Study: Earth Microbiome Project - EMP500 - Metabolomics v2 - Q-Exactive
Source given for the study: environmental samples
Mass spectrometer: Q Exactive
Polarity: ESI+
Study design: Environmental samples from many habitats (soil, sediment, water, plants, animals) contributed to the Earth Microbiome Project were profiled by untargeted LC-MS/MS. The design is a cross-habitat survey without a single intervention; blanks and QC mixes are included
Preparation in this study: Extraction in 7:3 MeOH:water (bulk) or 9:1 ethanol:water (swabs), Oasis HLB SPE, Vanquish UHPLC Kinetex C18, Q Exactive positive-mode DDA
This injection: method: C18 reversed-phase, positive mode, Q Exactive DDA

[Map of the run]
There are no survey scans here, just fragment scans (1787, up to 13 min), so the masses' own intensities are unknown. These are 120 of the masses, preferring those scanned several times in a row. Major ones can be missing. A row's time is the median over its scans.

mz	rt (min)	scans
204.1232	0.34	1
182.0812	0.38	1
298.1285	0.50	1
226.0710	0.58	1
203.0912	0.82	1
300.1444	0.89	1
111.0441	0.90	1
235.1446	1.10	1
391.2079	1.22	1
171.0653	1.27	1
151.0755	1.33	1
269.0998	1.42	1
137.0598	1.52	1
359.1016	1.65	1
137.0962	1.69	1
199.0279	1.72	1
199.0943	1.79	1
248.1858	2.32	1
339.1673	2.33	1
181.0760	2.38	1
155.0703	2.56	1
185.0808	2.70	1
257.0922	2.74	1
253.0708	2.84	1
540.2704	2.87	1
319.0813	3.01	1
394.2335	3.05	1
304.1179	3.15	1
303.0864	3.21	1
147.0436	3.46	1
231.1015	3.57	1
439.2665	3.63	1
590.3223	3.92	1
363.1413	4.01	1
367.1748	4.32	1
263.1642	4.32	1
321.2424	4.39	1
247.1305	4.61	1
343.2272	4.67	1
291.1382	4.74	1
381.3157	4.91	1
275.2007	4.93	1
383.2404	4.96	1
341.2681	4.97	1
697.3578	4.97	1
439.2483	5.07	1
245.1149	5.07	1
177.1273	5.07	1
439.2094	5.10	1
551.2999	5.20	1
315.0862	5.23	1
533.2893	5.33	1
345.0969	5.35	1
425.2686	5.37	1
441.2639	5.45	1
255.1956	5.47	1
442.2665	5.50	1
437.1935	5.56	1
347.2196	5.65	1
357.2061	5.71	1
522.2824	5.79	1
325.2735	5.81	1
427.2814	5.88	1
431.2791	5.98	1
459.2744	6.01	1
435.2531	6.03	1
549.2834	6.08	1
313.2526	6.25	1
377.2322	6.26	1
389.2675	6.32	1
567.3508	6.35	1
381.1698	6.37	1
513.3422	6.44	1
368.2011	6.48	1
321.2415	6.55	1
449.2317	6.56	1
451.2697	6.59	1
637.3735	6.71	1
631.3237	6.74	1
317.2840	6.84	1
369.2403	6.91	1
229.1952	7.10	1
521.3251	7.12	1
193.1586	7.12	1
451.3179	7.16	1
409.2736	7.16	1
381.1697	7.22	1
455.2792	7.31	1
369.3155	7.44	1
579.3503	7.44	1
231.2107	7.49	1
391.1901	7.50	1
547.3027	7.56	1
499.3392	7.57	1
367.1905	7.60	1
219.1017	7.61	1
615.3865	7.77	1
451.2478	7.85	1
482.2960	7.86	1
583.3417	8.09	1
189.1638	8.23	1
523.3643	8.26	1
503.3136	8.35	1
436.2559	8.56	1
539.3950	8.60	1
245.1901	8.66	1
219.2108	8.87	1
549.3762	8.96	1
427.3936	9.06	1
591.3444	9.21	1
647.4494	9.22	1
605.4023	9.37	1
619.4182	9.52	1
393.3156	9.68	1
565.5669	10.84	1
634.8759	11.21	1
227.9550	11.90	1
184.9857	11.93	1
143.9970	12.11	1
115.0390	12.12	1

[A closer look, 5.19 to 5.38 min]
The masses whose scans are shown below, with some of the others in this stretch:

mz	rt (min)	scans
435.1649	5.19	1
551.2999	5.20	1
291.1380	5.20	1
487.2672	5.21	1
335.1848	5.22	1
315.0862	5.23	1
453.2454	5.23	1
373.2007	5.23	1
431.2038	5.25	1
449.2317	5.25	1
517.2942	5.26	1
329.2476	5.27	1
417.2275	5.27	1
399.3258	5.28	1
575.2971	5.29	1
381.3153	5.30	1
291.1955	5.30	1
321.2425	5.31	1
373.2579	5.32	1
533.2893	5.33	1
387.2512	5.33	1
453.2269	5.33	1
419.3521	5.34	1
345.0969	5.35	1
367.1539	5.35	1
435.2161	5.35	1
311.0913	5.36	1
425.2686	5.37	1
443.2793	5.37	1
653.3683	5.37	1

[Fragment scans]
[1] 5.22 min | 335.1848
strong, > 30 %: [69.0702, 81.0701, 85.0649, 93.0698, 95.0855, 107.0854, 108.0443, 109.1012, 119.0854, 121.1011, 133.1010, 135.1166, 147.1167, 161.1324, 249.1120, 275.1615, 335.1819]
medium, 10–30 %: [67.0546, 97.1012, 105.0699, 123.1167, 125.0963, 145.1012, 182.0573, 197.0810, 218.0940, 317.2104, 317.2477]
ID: Ion formula probably C19H27O5+.
Fragment ions: m/z 67.0546 C5H7+ | m/z 69.0702 C5H9+ | m/z 81.0701 C6H9+ | m/z 85.0649 C5H9O+ | m/z 93.0698 C7H9+ | m/z 95.0855 C7H11+ | m/z 97.1012 C7H13+ | m/z 105.0699 C8H9+ | m/z 107.0854 C8H11+ | m/z 109.1012 C8H13+ | m/z 119.0854 C9H11+ | m/z 123.1167 C9H15+ | m/z 125.0963 C8H13O+ | m/z 145.1012 C11H13+ (loss of C8H14O5) | m/z 147.1167 C11H15+ (loss of C8H12O5) | m/z 161.1324 C12H17+ (loss of C7H10O5) | m/z 182.0573 C9H10O4+• | m/z 197.0810 C10H13O4+ (loss of C9H14O) | m/z 218.0940 C13H14O3+• | m/z 249.1120 C14H17O4+ (loss of C5H10O) | m/z 335.1819 C19H27O5+ (precursor)

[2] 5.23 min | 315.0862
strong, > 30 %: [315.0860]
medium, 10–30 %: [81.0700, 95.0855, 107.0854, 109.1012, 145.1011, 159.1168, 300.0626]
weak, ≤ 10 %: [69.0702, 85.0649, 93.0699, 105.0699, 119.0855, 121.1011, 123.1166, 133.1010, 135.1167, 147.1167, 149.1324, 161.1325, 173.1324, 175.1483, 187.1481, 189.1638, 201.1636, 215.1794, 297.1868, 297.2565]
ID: Ion formula probably C17H15O6+.

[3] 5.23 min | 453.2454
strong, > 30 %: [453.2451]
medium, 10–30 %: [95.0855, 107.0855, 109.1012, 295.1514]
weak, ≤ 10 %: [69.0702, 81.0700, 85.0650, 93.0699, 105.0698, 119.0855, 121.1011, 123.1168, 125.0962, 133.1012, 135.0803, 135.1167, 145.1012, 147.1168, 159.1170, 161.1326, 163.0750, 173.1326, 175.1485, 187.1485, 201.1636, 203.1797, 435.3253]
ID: Ion formula probably C22H38NaO8+.
Fragment ions: m/z 69.0702 C5H9+ | m/z 81.0700 C6H9+ | m/z 85.0650 C5H9O+ | m/z 93.0699 C7H9+ | m/z 95.0855 C7H11+ | m/z 105.0698 C8H9+ | m/z 107.0855 C8H11+ | m/z 109.1012 C8H13+ | m/z 119.0855 C9H11+ | m/z 123.1168 C9H15+ | m/z 125.0962 C8H13O+ | m/z 135.0803 C9H11O+ | m/z 145.1012 C11H13+ | m/z 147.1168 C11H15+ | m/z 159.1170 C12H15+ | m/z 161.1326 C12H17+ | m/z 163.0750 C10H11O2+ | m/z 173.1326 C13H17+ | m/z 175.1485 C13H19+ | m/z 187.1485 C14H19+ | m/z 201.1636 C15H21+ | m/z 203.1797 C15H23+ | m/z 295.1514 C14H24NaO5+ (loss of C8H14O3) | m/z 453.2451 C22H38NaO8+ (precursor)

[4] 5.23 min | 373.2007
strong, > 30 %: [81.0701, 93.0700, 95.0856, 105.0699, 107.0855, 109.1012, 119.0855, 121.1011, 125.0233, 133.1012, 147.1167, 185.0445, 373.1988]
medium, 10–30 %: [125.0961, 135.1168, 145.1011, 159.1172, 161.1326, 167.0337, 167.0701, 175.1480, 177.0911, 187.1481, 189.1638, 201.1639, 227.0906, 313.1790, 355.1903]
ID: Composition C22H29O5+; not identified further.
Fragment ions: m/z 81.0701 C6H9+ | m/z 93.0700 C7H9+ | m/z 95.0856 C7H11+ | m/z 105.0699 C8H9+ | m/z 107.0855 C8H11+ | m/z 109.1012 C8H13+ | m/z 119.0855 C9H11+ | m/z 125.0233 C6H5O3+ | m/z 125.0961 C8H13O+ | m/z 145.1011 C11H13+ | m/z 147.1167 C11H15+ | m/z 159.1172 C12H15+ | m/z 161.1326 C12H17+ | m/z 167.0337 C8H7O4+ | m/z 167.0701 C9H11O3+ | m/z 175.1480 C13H19+ (loss of C9H10O5) | m/z 177.0911 C11H13O2+ (loss of C11H16O3) | m/z 185.0445 C8H9O5+ (loss of C14H20) | m/z 187.1481 C14H19+ (loss of C8H10O5) | m/z 189.1638 C14H21+ (loss of C8H8O5) | m/z 201.1639 C15H21+ (loss of C7H8O5) | m/z 227.0906 C11H15O5+ (loss of C11H14) | m/z 313.1790 C20H25O3+ (loss of C2H4O2) | m/z 355.1903 C22H27O4+ (loss of H2O) | m/z 373.1988 C22H29O5+ (precursor)

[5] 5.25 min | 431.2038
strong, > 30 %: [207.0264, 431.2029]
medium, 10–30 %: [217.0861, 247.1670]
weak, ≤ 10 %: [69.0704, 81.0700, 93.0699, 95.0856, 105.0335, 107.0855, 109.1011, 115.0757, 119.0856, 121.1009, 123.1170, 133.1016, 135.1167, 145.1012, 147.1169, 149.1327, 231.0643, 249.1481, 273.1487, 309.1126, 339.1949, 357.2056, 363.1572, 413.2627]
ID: C22H32NaO7+; most likely C22H32O7 as [M+Na]+. No structure assigned.
Fragment ions: m/z 95.0856 C7H11+ | m/z 105.0335 C7H5O+ | m/z 107.0855 C8H11+ | m/z 207.0264 C8H8NaO5+ | m/z 217.0861 C13H13O3+ | m/z 247.1670 C14H24NaO2+ (loss of C8H8O5) | m/z 273.1487 C17H21O3+ (loss of C5H11NaO4) | m/z 431.2029 C22H32NaO7+ (precursor)

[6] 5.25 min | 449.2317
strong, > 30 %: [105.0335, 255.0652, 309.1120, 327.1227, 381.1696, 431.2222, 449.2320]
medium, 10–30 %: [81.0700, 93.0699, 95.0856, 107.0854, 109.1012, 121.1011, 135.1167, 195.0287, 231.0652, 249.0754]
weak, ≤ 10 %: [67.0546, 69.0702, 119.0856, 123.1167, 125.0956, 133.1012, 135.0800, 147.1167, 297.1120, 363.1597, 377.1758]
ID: Ion formula probably C28H33O5+.
Fragment ions: m/z 67.0546 C5H7+ | m/z 69.0702 C5H9+ | m/z 81.0700 C6H9+ | m/z 93.0699 C7H9+ | m/z 95.0856 C7H11+ | m/z 105.0335 C7H5O+ | m/z 107.0854 C8H11+ | m/z 109.1012 C8H13+ | m/z 119.0856 C9H11+ | m/z 123.1167 C9H15+ | m/z 125.0956 C8H13O+ | m/z 135.0800 C9H11O+ | m/z 147.1167 C11H15+ | m/z 195.0287 C9H7O5+ | m/z 231.0652 C13H11O4+ | m/z 249.0754 C13H13O5+ | m/z 255.0652 C15H11O4+ (loss of C13H22O) | m/z 297.1120 C18H17O4+ (loss of C10H16O) | m/z 309.1120 C19H17O4+ (loss of C9H16O) | m/z 327.1227 C19H19O5+ (loss of C9H14) | m/z 363.1597 C23H23O4+ (loss of C5H10O) | m/z 377.1758 C24H25O4+ (loss of C4H8O) | m/z 381.1696 C23H25O5+ (loss of C5H8) | m/z 431.2222 C28H31O4+ (loss of H2O) | m/z 449.2320 C28H33O5+ (precursor)

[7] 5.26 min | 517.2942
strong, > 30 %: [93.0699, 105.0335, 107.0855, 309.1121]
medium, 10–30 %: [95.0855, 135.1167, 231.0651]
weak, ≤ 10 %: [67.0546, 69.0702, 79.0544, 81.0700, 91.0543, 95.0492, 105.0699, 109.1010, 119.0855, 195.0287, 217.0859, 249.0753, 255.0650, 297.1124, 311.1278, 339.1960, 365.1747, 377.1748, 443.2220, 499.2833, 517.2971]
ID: Composition C33H41O5+; not identified further.
Fragment ions: m/z 69.0702 C5H9+ | m/z 79.0544 C6H7+ | m/z 81.0700 C6H9+ | m/z 91.0543 C7H7+ | m/z 93.0699 C7H9+ | m/z 95.0492 C6H7O+ | m/z 95.0855 C7H11+ | m/z 105.0335 C7H5O+ | m/z 107.0855 C8H11+ | m/z 217.0859 C13H13O3+ | m/z 231.0651 C13H11O4+ | m/z 249.0753 C13H13O5+ | m/z 255.0650 C15H11O4+ | m/z 309.1121 C19H17O4+ | m/z 339.1960 C22H27O3+ (loss of C11H14O2) | m/z 365.1747 C23H25O4+ (loss of C10H16O) | m/z 377.1748 C24H25O4+ (loss of C9H16O) | m/z 499.2833 C33H39O4+ (loss of H2O) | m/z 517.2971 C33H41O5+ (precursor)

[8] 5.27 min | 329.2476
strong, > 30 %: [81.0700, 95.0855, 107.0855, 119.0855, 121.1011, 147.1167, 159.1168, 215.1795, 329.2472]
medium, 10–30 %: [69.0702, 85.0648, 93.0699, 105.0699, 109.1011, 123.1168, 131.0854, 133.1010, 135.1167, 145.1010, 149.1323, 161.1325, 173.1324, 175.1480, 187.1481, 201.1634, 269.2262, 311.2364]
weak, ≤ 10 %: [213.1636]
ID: Composition C22H33O2+; not identified further.
Fragment ions: m/z 69.0702 C5H9+ | m/z 81.0700 C6H9+ | m/z 85.0648 C5H9O+ | m/z 93.0699 C7H9+ | m/z 95.0855 C7H11+ | m/z 105.0699 C8H9+ | m/z 107.0855 C8H11+ | m/z 109.1011 C8H13+ | m/z 119.0855 C9H11+ | m/z 123.1168 C9H15+ | m/z 131.0854 C10H11+ (loss of C12H22O2) | m/z 145.1010 C11H13+ (loss of C11H20O2) | m/z 147.1167 C11H15+ (loss of C11H18O2) | m/z 149.1323 C11H17+ (loss of C11H16O2) | m/z 159.1168 C12H15+ (loss of C10H18O2) | m/z 161.1325 C12H17+ (loss of C10H16O2) | m/z 173.1324 C13H17+ (loss of C9H16O2) | m/z 175.1480 C13H19+ (loss of C9H14O2) | m/z 187.1481 C14H19+ (loss of C8H14O2) | m/z 201.1634 C15H21+ (loss of C7H12O2) | m/z 213.1636 C16H21+ (loss of C6H12O2) | m/z 215.1795 C16H23+ (loss of C6H10O2) | m/z 269.2262 C20H29+ (loss of C2H4O2) | m/z 311.2364 C22H31O+ (loss of H2O) | m/z 329.2472 C22H33O2+ (precursor)

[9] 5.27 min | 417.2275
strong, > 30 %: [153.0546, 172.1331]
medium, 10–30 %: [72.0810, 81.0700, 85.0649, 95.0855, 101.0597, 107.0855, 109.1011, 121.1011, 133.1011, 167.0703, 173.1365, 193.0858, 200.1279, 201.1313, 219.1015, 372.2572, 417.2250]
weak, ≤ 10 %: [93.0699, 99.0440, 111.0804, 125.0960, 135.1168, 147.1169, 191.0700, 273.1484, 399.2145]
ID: Ion formula probably C24H33O6+.
Fragment ions: m/z 81.0700 C6H9+ | m/z 85.0649 C5H9O+ | m/z 93.0699 C7H9+ | m/z 95.0855 C7H11+ | m/z 99.0440 C5H7O2+ | m/z 101.0597 C5H9O2+ | m/z 107.0855 C8H11+ | m/z 109.1011 C8H13+ | m/z 111.0804 C7H11O+ | m/z 125.0960 C8H13O+ | m/z 147.1169 C11H15+ | m/z 153.0546 C8H9O3+ | m/z 167.0703 C9H11O3+ | m/z 191.0700 C11H11O3+ | m/z 193.0858 C11H13O3+ | m/z 219.1015 C13H15O3+ (loss of C11H18O3) | m/z 273.1484 C17H21O3+ (loss of C7H12O3) | m/z 417.2250 C24H33O6+ (precursor)

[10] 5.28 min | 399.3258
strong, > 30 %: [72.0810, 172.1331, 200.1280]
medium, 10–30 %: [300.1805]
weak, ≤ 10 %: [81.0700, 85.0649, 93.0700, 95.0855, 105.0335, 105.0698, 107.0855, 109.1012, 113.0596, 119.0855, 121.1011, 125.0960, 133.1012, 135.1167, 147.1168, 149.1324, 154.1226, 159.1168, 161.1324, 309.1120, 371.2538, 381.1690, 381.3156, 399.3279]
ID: Composition C27H43O2+; not identified further. This scan alone may not settle the call. Much of the strong signal is not assigned to this ion.

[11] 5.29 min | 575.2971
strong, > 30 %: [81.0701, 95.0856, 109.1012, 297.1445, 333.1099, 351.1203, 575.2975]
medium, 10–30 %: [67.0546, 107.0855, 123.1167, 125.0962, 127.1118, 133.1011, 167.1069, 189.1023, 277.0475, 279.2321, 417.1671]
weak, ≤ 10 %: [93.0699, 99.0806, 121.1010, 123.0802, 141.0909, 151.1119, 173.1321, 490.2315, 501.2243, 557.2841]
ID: Small ions: 173.1321 C13H17+, 167.1069 C10H15O2+, 151.1119 C10H15O+, 141.0909 C8H13O2+, 127.1118 C8H15O+, 125.0962 C8H13O+, 123.1167 C9H15+, 123.0802 C8H11O+, 109.1012 C8H13+, 107.0855 C8H11+, 99.0806 C6H11O+, 95.0856 C7H11+, 93.0699 C7H9+, 81.0701 C6H9+, 67.0546 C5H7+. No formula scored well. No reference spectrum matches.

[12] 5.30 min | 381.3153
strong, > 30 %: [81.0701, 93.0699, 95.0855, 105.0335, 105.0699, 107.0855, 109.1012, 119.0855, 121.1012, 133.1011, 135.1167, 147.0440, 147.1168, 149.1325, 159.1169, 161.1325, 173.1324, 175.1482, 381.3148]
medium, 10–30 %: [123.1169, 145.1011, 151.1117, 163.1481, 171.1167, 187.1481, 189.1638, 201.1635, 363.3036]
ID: Ion formula probably C27H41O+.
Fragment ions: m/z 81.0701 C6H9+ | m/z 93.0699 C7H9+ | m/z 95.0855 C7H11+ | m/z 105.0335 C7H5O+ | m/z 105.0699 C8H9+ | m/z 107.0855 C8H11+ | m/z 109.1012 C8H13+ | m/z 119.0855 C9H11+ | m/z 123.1169 C9H15+ | m/z 145.1011 C11H13+ | m/z 147.1168 C11H15+ | m/z 149.1325 C11H17+ | m/z 151.1117 C10H15O+ | m/z 159.1169 C12H15+ | m/z 161.1325 C12H17+ | m/z 163.1481 C12H19+ | m/z 171.1167 C13H15+ | m/z 173.1324 C13H17+ | m/z 175.1482 C13H19+ | m/z 187.1481 C14H19+ (loss of C13H22O) | m/z 189.1638 C14H21+ (loss of C13H20O) | m/z 201.1635 C15H21+ (loss of C12H20O) | m/z 363.3036 C27H39+ (loss of H2O) | m/z 381.3148 C27H41O+ (precursor)

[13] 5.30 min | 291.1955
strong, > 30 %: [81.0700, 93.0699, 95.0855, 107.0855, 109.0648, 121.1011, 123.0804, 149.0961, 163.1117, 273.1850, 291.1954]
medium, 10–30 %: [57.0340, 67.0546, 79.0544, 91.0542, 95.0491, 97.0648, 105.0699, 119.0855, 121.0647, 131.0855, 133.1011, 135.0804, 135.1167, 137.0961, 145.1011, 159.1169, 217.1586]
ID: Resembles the [M+H-H2O]+ spectrum of FA 18:3;O2 (m/z 293.2111); the precursor differs by -H2. Ion formula C18H27O3+. The link is tentative.
Fragment ions: m/z 57.0340 C3H5O+ | m/z 67.0546 C5H7+ | m/z 79.0544 C6H7+ | m/z 81.0700 C6H9+ | m/z 91.0542 C7H7+ | m/z 93.0699 C7H9+ (loss of C11H18O3) | m/z 95.0491 C6H7O+ (loss of C12H20O2) | m/z 95.0855 C7H11+ (loss of C11H16O3) | m/z 97.0648 C6H9O+ (loss of C12H18O2) | m/z 105.0699 C8H9+ (loss of C10H18O3) | m/z 107.0855 C8H11+ (loss of C10H16O3) | m/z 109.0648 C7H9O+ (loss of C11H18O2) | m/z 119.0855 C9H11+ (loss of C9H16O3) | m/z 121.0647 C8H9O+ (loss of C10H18O2) | m/z 123.0804 C8H11O+ (loss of C10H16O2) | m/z 131.0855 C10H11+ (loss of C8H16O3) | m/z 135.0804 C9H11O+ (loss of C9H16O2) | m/z 137.0961 C9H13O+ (loss of C9H14O2) | m/z 145.1011 C11H13+ (loss of C7H14O3) | m/z 149.0961 C10H13O+ (loss of C8H14O2) | m/z 159.1169 C12H15+ (loss of C6H12O3) | m/z 163.1117 C11H15O+ (loss of C7H12O2) | m/z 273.1850 C18H25O2+ (loss of H2O) | m/z 291.1954 C18H27O3+ (precursor)

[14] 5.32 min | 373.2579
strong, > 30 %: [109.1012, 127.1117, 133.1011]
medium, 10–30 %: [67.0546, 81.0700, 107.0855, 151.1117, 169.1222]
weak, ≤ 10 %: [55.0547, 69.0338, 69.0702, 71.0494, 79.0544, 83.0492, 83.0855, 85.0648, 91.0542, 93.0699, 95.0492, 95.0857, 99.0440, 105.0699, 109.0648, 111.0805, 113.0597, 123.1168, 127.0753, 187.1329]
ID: Composition C20H37O6+; not identified further.
Fragment ions: m/z 67.0546 C5H7+ | m/z 69.0702 C5H9+ | m/z 81.0700 C6H9+ | m/z 91.0542 C7H7+ | m/z 93.0699 C7H9+ | m/z 105.0699 C8H9+ | m/z 107.0855 C8H11+ | m/z 109.1012 C8H13+ | m/z 123.1168 C9H15+ | m/z 127.1117 C8H15O+ | m/z 151.1117 C10H15O+ | m/z 169.1222 C10H17O2+ | m/z 187.1329 C10H19O3+ (loss of C10H18O3)
Possible structures (probability): verbalactone, CCCCCC1CC(O)CC(=O)OC(CCCCC)CC(O)CC(=O)O1 as [M+H]+ 0.09 | 4-Hydroxy-10-methyl-2-oxecanone, CC1CCCCCC(O)CC(=O)O1 as [2M+H]+ 0.04 | 4-hydroxy-6-(3-methylbutyl)oxan-2-one, CC(C)CCC1CC(O)CC(=O)O1 as [2M+H]+ 0.04 | 4-hydroxy-6-pentyloxan-2-one, CCCCCC1CC(O)CC(=O)O1 as [2M+H]+ 0.03 | not listed 0.80

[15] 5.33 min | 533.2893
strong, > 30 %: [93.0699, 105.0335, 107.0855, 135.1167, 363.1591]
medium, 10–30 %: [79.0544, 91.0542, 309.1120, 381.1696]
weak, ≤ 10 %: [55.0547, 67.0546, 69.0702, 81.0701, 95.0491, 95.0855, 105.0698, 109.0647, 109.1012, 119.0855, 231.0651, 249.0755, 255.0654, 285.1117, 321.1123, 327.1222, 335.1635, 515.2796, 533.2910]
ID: Composition C33H41O6+; not identified further.
Fragment ions: m/z 55.0547 C4H7+ | m/z 69.0702 C5H9+ | m/z 79.0544 C6H7+ | m/z 81.0701 C6H9+ | m/z 91.0542 C7H7+ | m/z 93.0699 C7H9+ | m/z 95.0491 C6H7O+ | m/z 95.0855 C7H11+ | m/z 105.0335 C7H5O+ | m/z 105.0698 C8H9+ | m/z 107.0855 C8H11+ | m/z 119.0855 C9H11+ | m/z 231.0651 C13H11O4+ | m/z 285.1117 C17H17O4+ | m/z 309.1120 C19H17O4+ | m/z 363.1591 C23H23O4+ (loss of C10H18O2) | m/z 381.1696 C23H25O5+ (loss of C10H16O) | m/z 515.2796 C33H39O5+ (loss of H2O) | m/z 533.2910 C33H41O6+ (precursor)

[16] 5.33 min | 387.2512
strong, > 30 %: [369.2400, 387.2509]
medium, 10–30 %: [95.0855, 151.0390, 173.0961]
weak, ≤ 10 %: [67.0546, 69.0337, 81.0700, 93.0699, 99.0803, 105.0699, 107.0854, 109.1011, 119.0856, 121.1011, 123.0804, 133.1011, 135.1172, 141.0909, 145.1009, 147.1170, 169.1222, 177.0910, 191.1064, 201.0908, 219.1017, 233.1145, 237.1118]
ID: Ion formula probably C22H36NaO4+. This scan alone may not settle the call.
Fragment ions: m/z 67.0546 C5H7+ | m/z 69.0337 C4H5O+ | m/z 81.0700 C6H9+ | m/z 93.0699 C7H9+ | m/z 95.0855 C7H11+ | m/z 99.0803 C6H11O+ | m/z 105.0699 C8H9+ | m/z 107.0854 C8H11+ | m/z 109.1011 C8H13+ | m/z 119.0856 C9H11+ | m/z 123.0804 C8H11O+ | m/z 141.0909 C8H13O2+ | m/z 145.1009 C11H13+ | m/z 147.1170 C11H15+ | m/z 151.0390 C8H7O3+ | m/z 169.1222 C10H17O2+ | m/z 173.0961 C12H13O+ | m/z 177.0910 C11H13O2+ | m/z 191.1064 C12H15O2+ (loss of C10H21NaO2) | m/z 201.0908 C13H13O2+ | m/z 219.1017 C13H15O3+ | m/z 233.1145 C12H18NaO3+ (loss of C10H18O) | m/z 237.1118 C13H17O4+ (loss of C9H19Na) | m/z 369.2400 C22H34NaO3+ (loss of H2O) | m/z 387.2509 C22H36NaO4+ (precursor)

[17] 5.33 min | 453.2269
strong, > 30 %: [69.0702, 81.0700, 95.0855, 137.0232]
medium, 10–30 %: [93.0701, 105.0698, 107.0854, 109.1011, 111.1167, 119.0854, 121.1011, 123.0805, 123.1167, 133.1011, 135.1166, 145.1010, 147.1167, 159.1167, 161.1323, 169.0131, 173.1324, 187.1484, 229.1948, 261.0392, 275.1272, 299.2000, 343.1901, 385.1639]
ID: Ion formula probably C27H33O6+.
Fragment ions: m/z 69.0702 C5H9+ | m/z 81.0700 C6H9+ | m/z 93.0701 C7H9+ | m/z 95.0855 C7H11+ | m/z 105.0698 C8H9+ | m/z 107.0854 C8H11+ | m/z 109.1011 C8H13+ | m/z 111.1167 C8H15+ | m/z 119.0854 C9H11+ | m/z 123.0805 C8H11O+ | m/z 123.1167 C9H15+ | m/z 137.0232 C7H5O3+ | m/z 145.1010 C11H13+ | m/z 147.1167 C11H15+ | m/z 159.1167 C12H15+ | m/z 161.1323 C12H17+ | m/z 169.0131 C7H5O5+ | m/z 173.1324 C13H17+ | m/z 187.1484 C14H19+ | m/z 229.1948 C17H25+ | m/z 261.0392 C13H9O6+ (loss of C14H24) | m/z 275.1272 C16H19O4+ (loss of C11H14O2) | m/z 299.2000 C20H27O2+ (loss of C7H6O4) | m/z 343.1901 C21H27O4+ (loss of C6H6O2) | m/z 385.1639 C22H25O6+ (loss of C5H8)

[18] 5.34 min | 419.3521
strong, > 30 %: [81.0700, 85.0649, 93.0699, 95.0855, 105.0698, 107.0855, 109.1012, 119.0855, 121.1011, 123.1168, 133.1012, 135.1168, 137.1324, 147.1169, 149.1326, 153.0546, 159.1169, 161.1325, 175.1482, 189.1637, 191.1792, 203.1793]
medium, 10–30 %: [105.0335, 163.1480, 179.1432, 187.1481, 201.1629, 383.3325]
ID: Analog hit: Obeticholic acid | CCC1C(O)C2C3CCC(C(C)CCC(=O)O)C3(C)CCC2C2(C)CCC(O)CC12 | [M+H-H2O]+ | delta +16.0313 | +CH4. Ion formula C27H47O3+. The scaffold is a hypothesis.
Fragment ions: m/z 81.0700 C6H9+ | m/z 93.0699 C7H9+ | m/z 95.0855 C7H11+ | m/z 105.0698 C8H9+ | m/z 107.0855 C8H11+ | m/z 109.1012 C8H13+ | m/z 119.0855 C9H11+ | m/z 123.1168 C9H15+ | m/z 137.1324 C10H17+ | m/z 147.1169 C11H15+ | m/z 149.1326 C11H17+ | m/z 159.1169 C12H15+ | m/z 161.1325 C12H17+ | m/z 163.1480 C12H19+ | m/z 175.1482 C13H19+ | m/z 179.1432 C12H19O+ | m/z 187.1481 C14H19+ | m/z 189.1637 C14H21+ | m/z 191.1792 C14H23+ | m/z 201.1629 C15H21+ | m/z 203.1793 C15H23+

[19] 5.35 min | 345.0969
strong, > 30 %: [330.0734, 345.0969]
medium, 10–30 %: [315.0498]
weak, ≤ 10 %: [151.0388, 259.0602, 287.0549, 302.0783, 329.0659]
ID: Tentatively Pachypodol, COc1cc(O)c2c(=O)c(OC)c(-c3ccc(O)c(OC)c3)oc2c1 (C18H16O7, [M+H]+). Likely class: Flavonoids.
Fragment ions: m/z 287.0549 C15H11O6+ (loss of C3H6O) | m/z 315.0498 C16H11O7+ (loss of C2H6) | m/z 330.0734 C17H14O7+• | m/z 345.0969 C18H17O7+ (precursor)
Possible structures for C18H16O7 [M+H]+ (probability): Pachypodol, COc1cc(O)c2c(=O)c(OC)c(-c3ccc(O)c(OC)c3)oc2c1 0.51 | Ayanin, COc1cc(O)c2c(=O)c(OC)c(-c3ccc(OC)c(O)c3)oc2c1 0.11 | not listed 0.38

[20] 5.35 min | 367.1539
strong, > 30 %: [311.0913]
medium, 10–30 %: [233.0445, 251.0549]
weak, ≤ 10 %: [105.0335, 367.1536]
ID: C22H23O5+; most likely C22H22O5 as [M+H]+. No structure assigned.
Fragment ions: m/z 105.0335 C7H5O+ | m/z 233.0445 C12H9O5+ (loss of C10H14) | m/z 311.0913 C18H15O5+ (loss of C4H8) | m/z 367.1536 C22H23O5+ (precursor)

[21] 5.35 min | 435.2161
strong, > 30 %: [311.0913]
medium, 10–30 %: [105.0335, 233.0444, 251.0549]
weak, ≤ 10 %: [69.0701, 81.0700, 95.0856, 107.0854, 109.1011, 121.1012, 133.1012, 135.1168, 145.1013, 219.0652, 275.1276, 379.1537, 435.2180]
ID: Ion formula probably C27H31O5+.
Fragment ions: m/z 105.0335 C7H5O+ | m/z 219.0652 C12H11O4+ | m/z 233.0444 C12H9O5+ | m/z 311.0913 C18H15O5+ (loss of C9H16) | m/z 435.2180 C27H31O5+ (precursor)

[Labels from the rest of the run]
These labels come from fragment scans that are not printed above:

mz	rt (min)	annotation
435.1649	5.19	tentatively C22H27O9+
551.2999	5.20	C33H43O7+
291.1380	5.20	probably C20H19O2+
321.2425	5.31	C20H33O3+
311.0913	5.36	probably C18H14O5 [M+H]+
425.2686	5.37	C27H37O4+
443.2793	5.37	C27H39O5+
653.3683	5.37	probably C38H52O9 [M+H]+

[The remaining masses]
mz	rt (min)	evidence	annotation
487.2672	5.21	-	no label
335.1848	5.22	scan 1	tentatively C19H27O5+
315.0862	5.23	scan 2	tentatively C17H15O6+
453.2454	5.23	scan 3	tentatively C22H38NaO8+
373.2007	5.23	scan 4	C22H29O5+
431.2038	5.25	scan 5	probably C22H32O7 [M+Na]+
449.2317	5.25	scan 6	tentatively C28H33O5+
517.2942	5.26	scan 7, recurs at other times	C33H41O5+ (perhaps background, or a peak's tail)
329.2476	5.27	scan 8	C22H33O2+
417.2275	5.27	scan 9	tentatively C24H33O6+
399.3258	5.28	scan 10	probably C27H43O2+ (the spectrum may be mixed)
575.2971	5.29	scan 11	no label
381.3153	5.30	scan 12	tentatively C27H41O+
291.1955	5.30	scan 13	C18H27O3+
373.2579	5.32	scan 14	C20H37O6+
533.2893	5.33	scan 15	C33H41O6+
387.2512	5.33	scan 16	tentatively C22H36NaO4+
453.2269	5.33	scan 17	tentatively C27H33O6+
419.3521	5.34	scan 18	C27H47O3+
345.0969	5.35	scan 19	tentatively Pachypodol, C18H16O7 [M+H]+
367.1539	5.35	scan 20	probably C22H22O5 [M+H]+
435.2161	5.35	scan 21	tentatively C27H31O5+